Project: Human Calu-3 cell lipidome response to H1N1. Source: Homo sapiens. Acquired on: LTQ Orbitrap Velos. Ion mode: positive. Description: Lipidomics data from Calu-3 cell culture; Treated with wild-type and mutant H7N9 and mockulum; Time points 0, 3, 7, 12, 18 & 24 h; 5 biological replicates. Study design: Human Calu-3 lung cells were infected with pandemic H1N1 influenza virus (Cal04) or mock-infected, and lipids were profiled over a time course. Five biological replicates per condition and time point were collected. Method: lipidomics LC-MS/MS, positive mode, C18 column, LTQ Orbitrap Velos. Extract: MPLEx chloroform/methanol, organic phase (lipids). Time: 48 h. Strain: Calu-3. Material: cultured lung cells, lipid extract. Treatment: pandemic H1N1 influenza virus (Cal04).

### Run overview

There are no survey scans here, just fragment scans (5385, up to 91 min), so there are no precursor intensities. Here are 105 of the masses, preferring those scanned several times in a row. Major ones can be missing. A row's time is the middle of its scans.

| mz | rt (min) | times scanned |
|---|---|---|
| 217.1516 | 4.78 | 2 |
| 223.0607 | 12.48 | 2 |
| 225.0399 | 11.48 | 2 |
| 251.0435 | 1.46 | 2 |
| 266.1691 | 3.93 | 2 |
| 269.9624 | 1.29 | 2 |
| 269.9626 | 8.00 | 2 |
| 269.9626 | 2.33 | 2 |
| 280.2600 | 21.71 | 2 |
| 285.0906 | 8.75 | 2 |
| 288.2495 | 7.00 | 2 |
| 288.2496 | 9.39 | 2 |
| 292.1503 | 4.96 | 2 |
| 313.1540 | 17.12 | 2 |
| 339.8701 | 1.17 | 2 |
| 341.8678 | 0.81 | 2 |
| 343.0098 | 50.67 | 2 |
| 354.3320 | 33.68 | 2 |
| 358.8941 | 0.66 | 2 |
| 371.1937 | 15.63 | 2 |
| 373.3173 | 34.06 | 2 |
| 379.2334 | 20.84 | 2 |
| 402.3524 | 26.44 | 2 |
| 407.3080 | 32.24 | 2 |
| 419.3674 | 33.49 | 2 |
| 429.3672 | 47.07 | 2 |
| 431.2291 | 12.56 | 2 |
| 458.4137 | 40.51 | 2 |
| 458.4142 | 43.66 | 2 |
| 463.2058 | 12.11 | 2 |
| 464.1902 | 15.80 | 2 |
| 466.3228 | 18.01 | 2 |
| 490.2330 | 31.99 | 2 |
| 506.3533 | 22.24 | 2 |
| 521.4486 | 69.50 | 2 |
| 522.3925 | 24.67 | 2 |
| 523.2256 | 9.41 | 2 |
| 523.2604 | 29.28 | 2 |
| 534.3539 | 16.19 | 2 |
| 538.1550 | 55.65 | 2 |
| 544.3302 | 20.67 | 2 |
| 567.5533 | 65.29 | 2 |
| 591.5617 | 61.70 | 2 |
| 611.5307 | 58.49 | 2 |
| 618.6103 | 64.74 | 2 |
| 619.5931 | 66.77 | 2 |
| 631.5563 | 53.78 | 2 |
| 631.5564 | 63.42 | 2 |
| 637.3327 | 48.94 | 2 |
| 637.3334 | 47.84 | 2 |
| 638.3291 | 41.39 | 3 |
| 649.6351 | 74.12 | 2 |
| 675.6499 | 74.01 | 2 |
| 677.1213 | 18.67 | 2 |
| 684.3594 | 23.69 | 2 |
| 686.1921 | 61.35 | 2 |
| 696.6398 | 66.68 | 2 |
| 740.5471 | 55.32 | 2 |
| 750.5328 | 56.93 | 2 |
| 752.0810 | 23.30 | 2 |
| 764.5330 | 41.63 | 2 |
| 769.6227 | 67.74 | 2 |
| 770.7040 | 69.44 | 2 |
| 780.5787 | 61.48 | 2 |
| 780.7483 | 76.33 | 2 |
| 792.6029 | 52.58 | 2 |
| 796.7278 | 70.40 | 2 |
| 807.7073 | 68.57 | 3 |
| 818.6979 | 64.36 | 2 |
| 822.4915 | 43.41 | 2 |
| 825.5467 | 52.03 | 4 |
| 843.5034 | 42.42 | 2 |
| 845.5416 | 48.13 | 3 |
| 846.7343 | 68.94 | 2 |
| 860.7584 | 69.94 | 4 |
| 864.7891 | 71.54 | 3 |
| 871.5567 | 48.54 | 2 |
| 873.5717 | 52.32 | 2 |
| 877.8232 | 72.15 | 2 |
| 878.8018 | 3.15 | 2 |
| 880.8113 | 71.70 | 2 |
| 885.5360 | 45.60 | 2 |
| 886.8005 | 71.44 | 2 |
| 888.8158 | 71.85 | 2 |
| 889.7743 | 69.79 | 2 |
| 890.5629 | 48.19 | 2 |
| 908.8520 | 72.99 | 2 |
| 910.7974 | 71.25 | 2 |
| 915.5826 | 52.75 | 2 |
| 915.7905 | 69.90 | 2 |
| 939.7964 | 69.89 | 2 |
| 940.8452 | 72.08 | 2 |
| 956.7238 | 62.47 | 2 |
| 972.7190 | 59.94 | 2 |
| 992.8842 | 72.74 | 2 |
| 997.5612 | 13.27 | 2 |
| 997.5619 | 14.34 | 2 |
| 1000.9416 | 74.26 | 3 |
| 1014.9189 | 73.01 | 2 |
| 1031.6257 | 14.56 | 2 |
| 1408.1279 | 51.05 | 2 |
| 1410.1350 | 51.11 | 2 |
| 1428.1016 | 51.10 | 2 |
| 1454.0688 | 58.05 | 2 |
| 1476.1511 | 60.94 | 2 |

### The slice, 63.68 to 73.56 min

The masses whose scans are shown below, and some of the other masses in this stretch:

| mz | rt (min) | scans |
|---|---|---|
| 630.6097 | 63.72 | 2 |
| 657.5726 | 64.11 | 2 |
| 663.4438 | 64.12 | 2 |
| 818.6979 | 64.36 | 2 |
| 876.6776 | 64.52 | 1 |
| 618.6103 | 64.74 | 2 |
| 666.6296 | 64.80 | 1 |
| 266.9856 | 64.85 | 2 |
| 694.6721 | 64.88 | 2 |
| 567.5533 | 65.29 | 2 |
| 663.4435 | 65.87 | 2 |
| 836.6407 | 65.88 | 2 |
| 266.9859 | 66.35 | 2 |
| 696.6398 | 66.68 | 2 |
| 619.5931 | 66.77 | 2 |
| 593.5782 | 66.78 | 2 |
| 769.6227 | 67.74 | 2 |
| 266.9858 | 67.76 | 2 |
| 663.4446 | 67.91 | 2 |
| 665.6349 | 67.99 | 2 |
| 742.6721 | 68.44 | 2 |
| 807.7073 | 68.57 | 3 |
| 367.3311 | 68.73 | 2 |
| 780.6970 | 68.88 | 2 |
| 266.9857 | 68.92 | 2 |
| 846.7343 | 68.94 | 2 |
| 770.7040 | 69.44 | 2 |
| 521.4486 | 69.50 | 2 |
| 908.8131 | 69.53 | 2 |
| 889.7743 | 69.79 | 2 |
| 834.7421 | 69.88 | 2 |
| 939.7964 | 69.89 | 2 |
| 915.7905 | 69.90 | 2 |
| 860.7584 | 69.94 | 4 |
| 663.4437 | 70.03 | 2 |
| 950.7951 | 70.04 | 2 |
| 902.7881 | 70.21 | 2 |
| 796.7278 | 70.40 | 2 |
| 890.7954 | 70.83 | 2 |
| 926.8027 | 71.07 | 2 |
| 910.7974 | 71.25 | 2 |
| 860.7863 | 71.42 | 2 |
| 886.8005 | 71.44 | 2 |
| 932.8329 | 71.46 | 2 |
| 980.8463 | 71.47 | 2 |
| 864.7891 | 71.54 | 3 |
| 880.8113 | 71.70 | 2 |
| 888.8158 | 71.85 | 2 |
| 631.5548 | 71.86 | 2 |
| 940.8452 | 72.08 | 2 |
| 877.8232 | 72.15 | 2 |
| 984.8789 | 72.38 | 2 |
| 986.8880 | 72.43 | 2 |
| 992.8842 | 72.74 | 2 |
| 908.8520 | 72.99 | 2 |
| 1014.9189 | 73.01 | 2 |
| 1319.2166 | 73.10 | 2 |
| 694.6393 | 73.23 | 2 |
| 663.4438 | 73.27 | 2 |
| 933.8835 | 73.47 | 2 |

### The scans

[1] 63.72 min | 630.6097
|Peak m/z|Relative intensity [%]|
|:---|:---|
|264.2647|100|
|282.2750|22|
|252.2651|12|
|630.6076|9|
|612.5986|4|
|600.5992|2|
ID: Reads as inorganic or metal-containing ion. A better scan would help confirm this. Confidence 0.78.

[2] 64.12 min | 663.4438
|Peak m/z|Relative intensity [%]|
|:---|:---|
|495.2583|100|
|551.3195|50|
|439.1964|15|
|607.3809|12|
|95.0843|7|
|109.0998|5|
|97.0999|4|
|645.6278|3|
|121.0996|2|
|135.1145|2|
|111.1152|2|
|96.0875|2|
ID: Neutral losses: C4H8 to 607.3809. Formula candidates: C36H64NaO9+ 0.25. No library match.

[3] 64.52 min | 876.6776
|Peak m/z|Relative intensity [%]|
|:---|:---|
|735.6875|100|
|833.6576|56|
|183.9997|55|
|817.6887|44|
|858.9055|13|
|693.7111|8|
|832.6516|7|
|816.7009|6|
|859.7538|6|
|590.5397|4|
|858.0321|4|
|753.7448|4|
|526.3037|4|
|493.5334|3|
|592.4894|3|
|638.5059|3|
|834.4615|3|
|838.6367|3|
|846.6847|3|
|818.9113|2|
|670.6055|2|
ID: Ion formula probably C50H96NNaO7P+. Another ion of the same compound would help confirm this.

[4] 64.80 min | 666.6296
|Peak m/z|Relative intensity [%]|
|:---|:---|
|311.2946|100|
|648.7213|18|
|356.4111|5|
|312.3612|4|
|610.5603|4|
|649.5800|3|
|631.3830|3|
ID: Formula candidates: C42H85NO2P+ 0.08. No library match.

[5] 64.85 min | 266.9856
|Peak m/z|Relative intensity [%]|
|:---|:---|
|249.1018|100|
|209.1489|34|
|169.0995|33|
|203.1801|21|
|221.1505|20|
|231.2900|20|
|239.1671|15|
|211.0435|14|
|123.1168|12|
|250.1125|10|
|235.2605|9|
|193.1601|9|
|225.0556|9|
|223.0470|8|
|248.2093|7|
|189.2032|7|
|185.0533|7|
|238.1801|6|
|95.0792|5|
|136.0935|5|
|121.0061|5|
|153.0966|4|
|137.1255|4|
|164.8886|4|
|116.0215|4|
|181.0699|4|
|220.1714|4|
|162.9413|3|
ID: Reads as inorganic or metal-containing ion. A better scan would help confirm this. Confidence 0.78.

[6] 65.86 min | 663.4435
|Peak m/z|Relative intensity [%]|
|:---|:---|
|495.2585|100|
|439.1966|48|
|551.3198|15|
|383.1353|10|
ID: Formula candidates: C38H63O9+ 0.13. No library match.

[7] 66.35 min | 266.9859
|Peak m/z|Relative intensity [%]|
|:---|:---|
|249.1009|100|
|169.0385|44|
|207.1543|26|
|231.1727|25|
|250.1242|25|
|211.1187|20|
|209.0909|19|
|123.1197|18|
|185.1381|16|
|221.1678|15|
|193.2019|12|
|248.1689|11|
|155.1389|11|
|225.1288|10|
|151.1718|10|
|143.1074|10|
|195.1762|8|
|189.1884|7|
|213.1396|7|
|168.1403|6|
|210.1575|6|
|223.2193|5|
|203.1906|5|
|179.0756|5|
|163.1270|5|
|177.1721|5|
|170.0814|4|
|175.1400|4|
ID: Reads as inorganic or metal-containing ion. A better scan would help confirm this. Confidence 0.78.

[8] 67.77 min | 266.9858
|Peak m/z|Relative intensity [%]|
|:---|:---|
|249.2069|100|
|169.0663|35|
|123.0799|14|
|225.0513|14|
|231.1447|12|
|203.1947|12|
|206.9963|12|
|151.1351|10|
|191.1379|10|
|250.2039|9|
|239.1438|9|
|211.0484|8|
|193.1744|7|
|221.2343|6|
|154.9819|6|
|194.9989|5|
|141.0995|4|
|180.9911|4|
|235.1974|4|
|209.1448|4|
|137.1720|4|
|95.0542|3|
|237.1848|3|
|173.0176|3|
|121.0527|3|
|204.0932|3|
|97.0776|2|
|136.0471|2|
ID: Reads as inorganic or metal-containing ion. A better scan would help confirm this. Confidence 0.78.

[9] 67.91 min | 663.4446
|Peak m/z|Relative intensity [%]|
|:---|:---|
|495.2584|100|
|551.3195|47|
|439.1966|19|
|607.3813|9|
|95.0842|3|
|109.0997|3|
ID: Formula candidates: C38H63O9+ 0.26. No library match.

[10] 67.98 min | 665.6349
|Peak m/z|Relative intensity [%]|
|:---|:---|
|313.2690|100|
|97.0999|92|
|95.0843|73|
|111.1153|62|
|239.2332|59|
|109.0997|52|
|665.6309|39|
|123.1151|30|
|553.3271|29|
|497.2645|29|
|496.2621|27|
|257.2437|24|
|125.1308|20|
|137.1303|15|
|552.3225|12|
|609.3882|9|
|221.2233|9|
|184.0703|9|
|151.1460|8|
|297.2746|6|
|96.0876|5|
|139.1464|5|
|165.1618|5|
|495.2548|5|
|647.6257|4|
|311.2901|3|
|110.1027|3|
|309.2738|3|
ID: Reads as inorganic or metal-containing ion. A better scan would help confirm this. Confidence 0.78.

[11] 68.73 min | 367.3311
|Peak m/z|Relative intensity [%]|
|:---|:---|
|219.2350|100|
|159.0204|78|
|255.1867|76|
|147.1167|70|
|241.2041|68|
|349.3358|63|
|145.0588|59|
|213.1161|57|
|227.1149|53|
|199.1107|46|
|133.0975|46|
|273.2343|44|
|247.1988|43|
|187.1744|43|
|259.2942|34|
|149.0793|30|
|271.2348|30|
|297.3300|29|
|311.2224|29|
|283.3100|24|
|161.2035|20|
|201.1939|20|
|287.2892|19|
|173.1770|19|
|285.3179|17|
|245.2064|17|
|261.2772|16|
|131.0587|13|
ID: Low-mass fragments fit 147.1167 C11H15+. No formula scored well. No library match.

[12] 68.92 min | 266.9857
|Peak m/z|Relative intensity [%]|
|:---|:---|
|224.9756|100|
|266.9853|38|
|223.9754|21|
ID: Reads as inorganic or metal-containing ion. Confidence 0.80.

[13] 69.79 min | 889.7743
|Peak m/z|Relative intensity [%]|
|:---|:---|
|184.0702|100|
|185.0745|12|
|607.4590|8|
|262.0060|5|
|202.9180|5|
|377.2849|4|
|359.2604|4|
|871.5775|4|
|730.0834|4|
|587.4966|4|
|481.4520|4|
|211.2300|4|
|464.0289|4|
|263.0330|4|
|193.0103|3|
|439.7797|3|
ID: Ion formula probably C51H106N2O7P+.

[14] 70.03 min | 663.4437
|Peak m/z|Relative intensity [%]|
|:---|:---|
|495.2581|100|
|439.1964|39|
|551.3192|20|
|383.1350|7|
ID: Formula candidates: C38H63O9+ 0.15. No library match.

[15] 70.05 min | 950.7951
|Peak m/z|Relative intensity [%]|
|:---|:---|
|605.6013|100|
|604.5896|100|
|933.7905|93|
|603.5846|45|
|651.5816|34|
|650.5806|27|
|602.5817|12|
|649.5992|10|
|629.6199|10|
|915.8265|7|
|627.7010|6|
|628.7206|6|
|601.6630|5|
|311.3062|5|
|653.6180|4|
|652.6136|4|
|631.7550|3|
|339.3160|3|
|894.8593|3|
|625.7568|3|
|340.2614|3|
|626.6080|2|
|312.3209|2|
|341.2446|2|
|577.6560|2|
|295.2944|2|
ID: Ion formula probably C57H109NO7P+. A better scan would help confirm this. Confidence 0.72.
Fragment ions: 933.7905 C57H108NO6P+•; 651.5816 C41H80O3P+; 629.6199 C43H81O2+; 605.6013 C44H77+; 603.5846 C37H80O3P+; 601.6630 C43H85+

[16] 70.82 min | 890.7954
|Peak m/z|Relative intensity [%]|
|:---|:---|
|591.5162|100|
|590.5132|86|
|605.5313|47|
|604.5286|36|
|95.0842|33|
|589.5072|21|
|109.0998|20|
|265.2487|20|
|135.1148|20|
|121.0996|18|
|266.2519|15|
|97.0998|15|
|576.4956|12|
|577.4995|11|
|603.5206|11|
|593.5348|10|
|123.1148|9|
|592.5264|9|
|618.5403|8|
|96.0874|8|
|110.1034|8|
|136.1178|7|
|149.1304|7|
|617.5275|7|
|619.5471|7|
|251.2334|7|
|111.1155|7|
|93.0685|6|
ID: Ion formula probably C59H104NO4+. Another ion of the same compound would help confirm this. Confidence 0.65.
Fragment ions: 619.5471 C43H71O2+; 617.5275 C43H69O2+; 605.5313 C42H69O2+; 604.5286 C38H70NO4+; 603.5206 C38H69NO4+•; 591.5162 C41H67O2+; 590.5132 C37H68NO4+; 589.5072 C37H67NO4+•; 577.4995 C40H65O2+; 576.4956 C36H66NO4+

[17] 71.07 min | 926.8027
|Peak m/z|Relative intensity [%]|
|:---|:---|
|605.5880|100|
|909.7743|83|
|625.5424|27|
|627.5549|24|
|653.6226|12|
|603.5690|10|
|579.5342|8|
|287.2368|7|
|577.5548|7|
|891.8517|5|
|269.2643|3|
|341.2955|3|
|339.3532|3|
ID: Ion formula probably C55H108NO9+. Confidence 0.55.
Fragment ions: 909.7743 C55H105O9+ loss of NH3; 627.5549 C38H75O6+; 625.5424 C38H73O6+; 605.5880 C40H77O3+; 603.5690 C40H75O3+; 579.5342 C37H71O4+; 577.5548 C38H73O3+; 287.2368 C20H31O+

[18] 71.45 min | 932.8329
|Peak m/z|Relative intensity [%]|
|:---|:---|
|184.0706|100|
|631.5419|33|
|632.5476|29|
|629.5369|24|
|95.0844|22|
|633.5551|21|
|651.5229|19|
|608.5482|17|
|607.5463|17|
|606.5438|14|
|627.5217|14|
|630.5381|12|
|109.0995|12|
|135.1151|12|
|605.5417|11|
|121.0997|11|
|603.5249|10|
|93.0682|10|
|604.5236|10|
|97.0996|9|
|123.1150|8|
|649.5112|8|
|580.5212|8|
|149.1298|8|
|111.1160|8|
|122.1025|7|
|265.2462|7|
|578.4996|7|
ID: Low-mass fragments fit 111.1160 C8H15+. No formula scored well. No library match.

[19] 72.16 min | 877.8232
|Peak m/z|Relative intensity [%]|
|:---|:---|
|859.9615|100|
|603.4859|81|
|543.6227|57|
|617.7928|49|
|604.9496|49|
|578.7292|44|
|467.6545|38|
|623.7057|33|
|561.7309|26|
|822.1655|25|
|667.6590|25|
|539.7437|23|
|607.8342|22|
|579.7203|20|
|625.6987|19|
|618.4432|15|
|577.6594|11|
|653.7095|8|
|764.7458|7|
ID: Composition C56H109O6+; not identified further. A better scan would help confirm this.

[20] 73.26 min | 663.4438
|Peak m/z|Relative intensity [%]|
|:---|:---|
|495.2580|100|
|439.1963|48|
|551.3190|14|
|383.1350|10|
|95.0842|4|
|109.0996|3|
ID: Formula candidates: C36H64NaO9+ 0.29; C38H63O9+ 0.14. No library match.

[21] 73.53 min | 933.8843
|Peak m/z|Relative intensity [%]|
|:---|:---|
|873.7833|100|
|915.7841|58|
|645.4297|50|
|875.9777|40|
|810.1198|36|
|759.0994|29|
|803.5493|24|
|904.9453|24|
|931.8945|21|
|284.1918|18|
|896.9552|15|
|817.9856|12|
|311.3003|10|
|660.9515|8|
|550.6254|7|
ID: Ion formula probably C60H117O6+.

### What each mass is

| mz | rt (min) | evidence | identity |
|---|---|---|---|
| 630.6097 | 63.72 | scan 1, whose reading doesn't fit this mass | unknown |
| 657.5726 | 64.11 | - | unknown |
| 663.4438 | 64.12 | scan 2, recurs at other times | unknown (perhaps background, or a peak's tail) |
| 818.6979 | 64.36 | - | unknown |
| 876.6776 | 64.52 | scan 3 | tentatively C50H96NNaO7P+ |
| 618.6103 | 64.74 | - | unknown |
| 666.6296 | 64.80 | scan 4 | unknown |
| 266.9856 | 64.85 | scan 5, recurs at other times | probably an inorganic or metal-containing ion (perhaps background, or a peak's tail) |
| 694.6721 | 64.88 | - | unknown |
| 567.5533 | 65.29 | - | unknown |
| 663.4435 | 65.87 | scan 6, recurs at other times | unknown (perhaps background, or a peak's tail) |
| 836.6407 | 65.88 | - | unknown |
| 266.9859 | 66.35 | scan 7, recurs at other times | probably an inorganic or metal-containing ion (perhaps background, or a peak's tail) |
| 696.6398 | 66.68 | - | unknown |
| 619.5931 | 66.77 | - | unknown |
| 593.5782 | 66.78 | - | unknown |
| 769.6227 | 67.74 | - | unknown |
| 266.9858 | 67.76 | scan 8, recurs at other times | probably an inorganic or metal-containing ion (perhaps background, or a peak's tail) |
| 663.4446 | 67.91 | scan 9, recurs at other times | unknown (perhaps background, or a peak's tail) |
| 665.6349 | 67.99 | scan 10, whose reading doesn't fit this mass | unknown |
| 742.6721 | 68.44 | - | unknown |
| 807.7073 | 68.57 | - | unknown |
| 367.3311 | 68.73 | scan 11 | unknown |
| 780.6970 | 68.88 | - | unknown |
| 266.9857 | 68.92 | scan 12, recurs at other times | probably an inorganic or metal-containing ion (perhaps background, or a peak's tail) |
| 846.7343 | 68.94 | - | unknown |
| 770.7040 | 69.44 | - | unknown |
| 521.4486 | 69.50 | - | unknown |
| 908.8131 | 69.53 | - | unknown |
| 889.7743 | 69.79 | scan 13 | tentatively C51H106N2O7P+ |
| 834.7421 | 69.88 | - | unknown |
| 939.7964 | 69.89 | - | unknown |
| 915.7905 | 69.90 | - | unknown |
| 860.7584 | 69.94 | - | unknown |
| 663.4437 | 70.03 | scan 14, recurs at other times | unknown (perhaps background, or a peak's tail) |
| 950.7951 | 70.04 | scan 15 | tentatively C57H109NO7P+ |
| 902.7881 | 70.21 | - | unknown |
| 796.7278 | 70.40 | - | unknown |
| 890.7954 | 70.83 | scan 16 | tentatively C59H104NO4+ |
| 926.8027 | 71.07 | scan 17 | tentatively C55H108NO9+ |
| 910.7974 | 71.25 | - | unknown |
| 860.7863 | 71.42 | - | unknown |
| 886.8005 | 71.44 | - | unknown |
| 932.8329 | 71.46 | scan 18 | unknown |
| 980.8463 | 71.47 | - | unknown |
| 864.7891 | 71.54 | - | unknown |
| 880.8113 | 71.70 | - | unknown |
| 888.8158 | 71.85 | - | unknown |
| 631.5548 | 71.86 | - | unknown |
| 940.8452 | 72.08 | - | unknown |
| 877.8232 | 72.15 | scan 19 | probably C56H109O6+ |
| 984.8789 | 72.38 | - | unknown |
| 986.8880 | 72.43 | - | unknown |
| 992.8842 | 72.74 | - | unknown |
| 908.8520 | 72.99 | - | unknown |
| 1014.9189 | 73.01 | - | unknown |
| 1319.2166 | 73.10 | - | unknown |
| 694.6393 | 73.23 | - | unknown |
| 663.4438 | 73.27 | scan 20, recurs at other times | unknown (perhaps background, or a peak's tail) |
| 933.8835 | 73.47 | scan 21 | tentatively C60H117O6+ |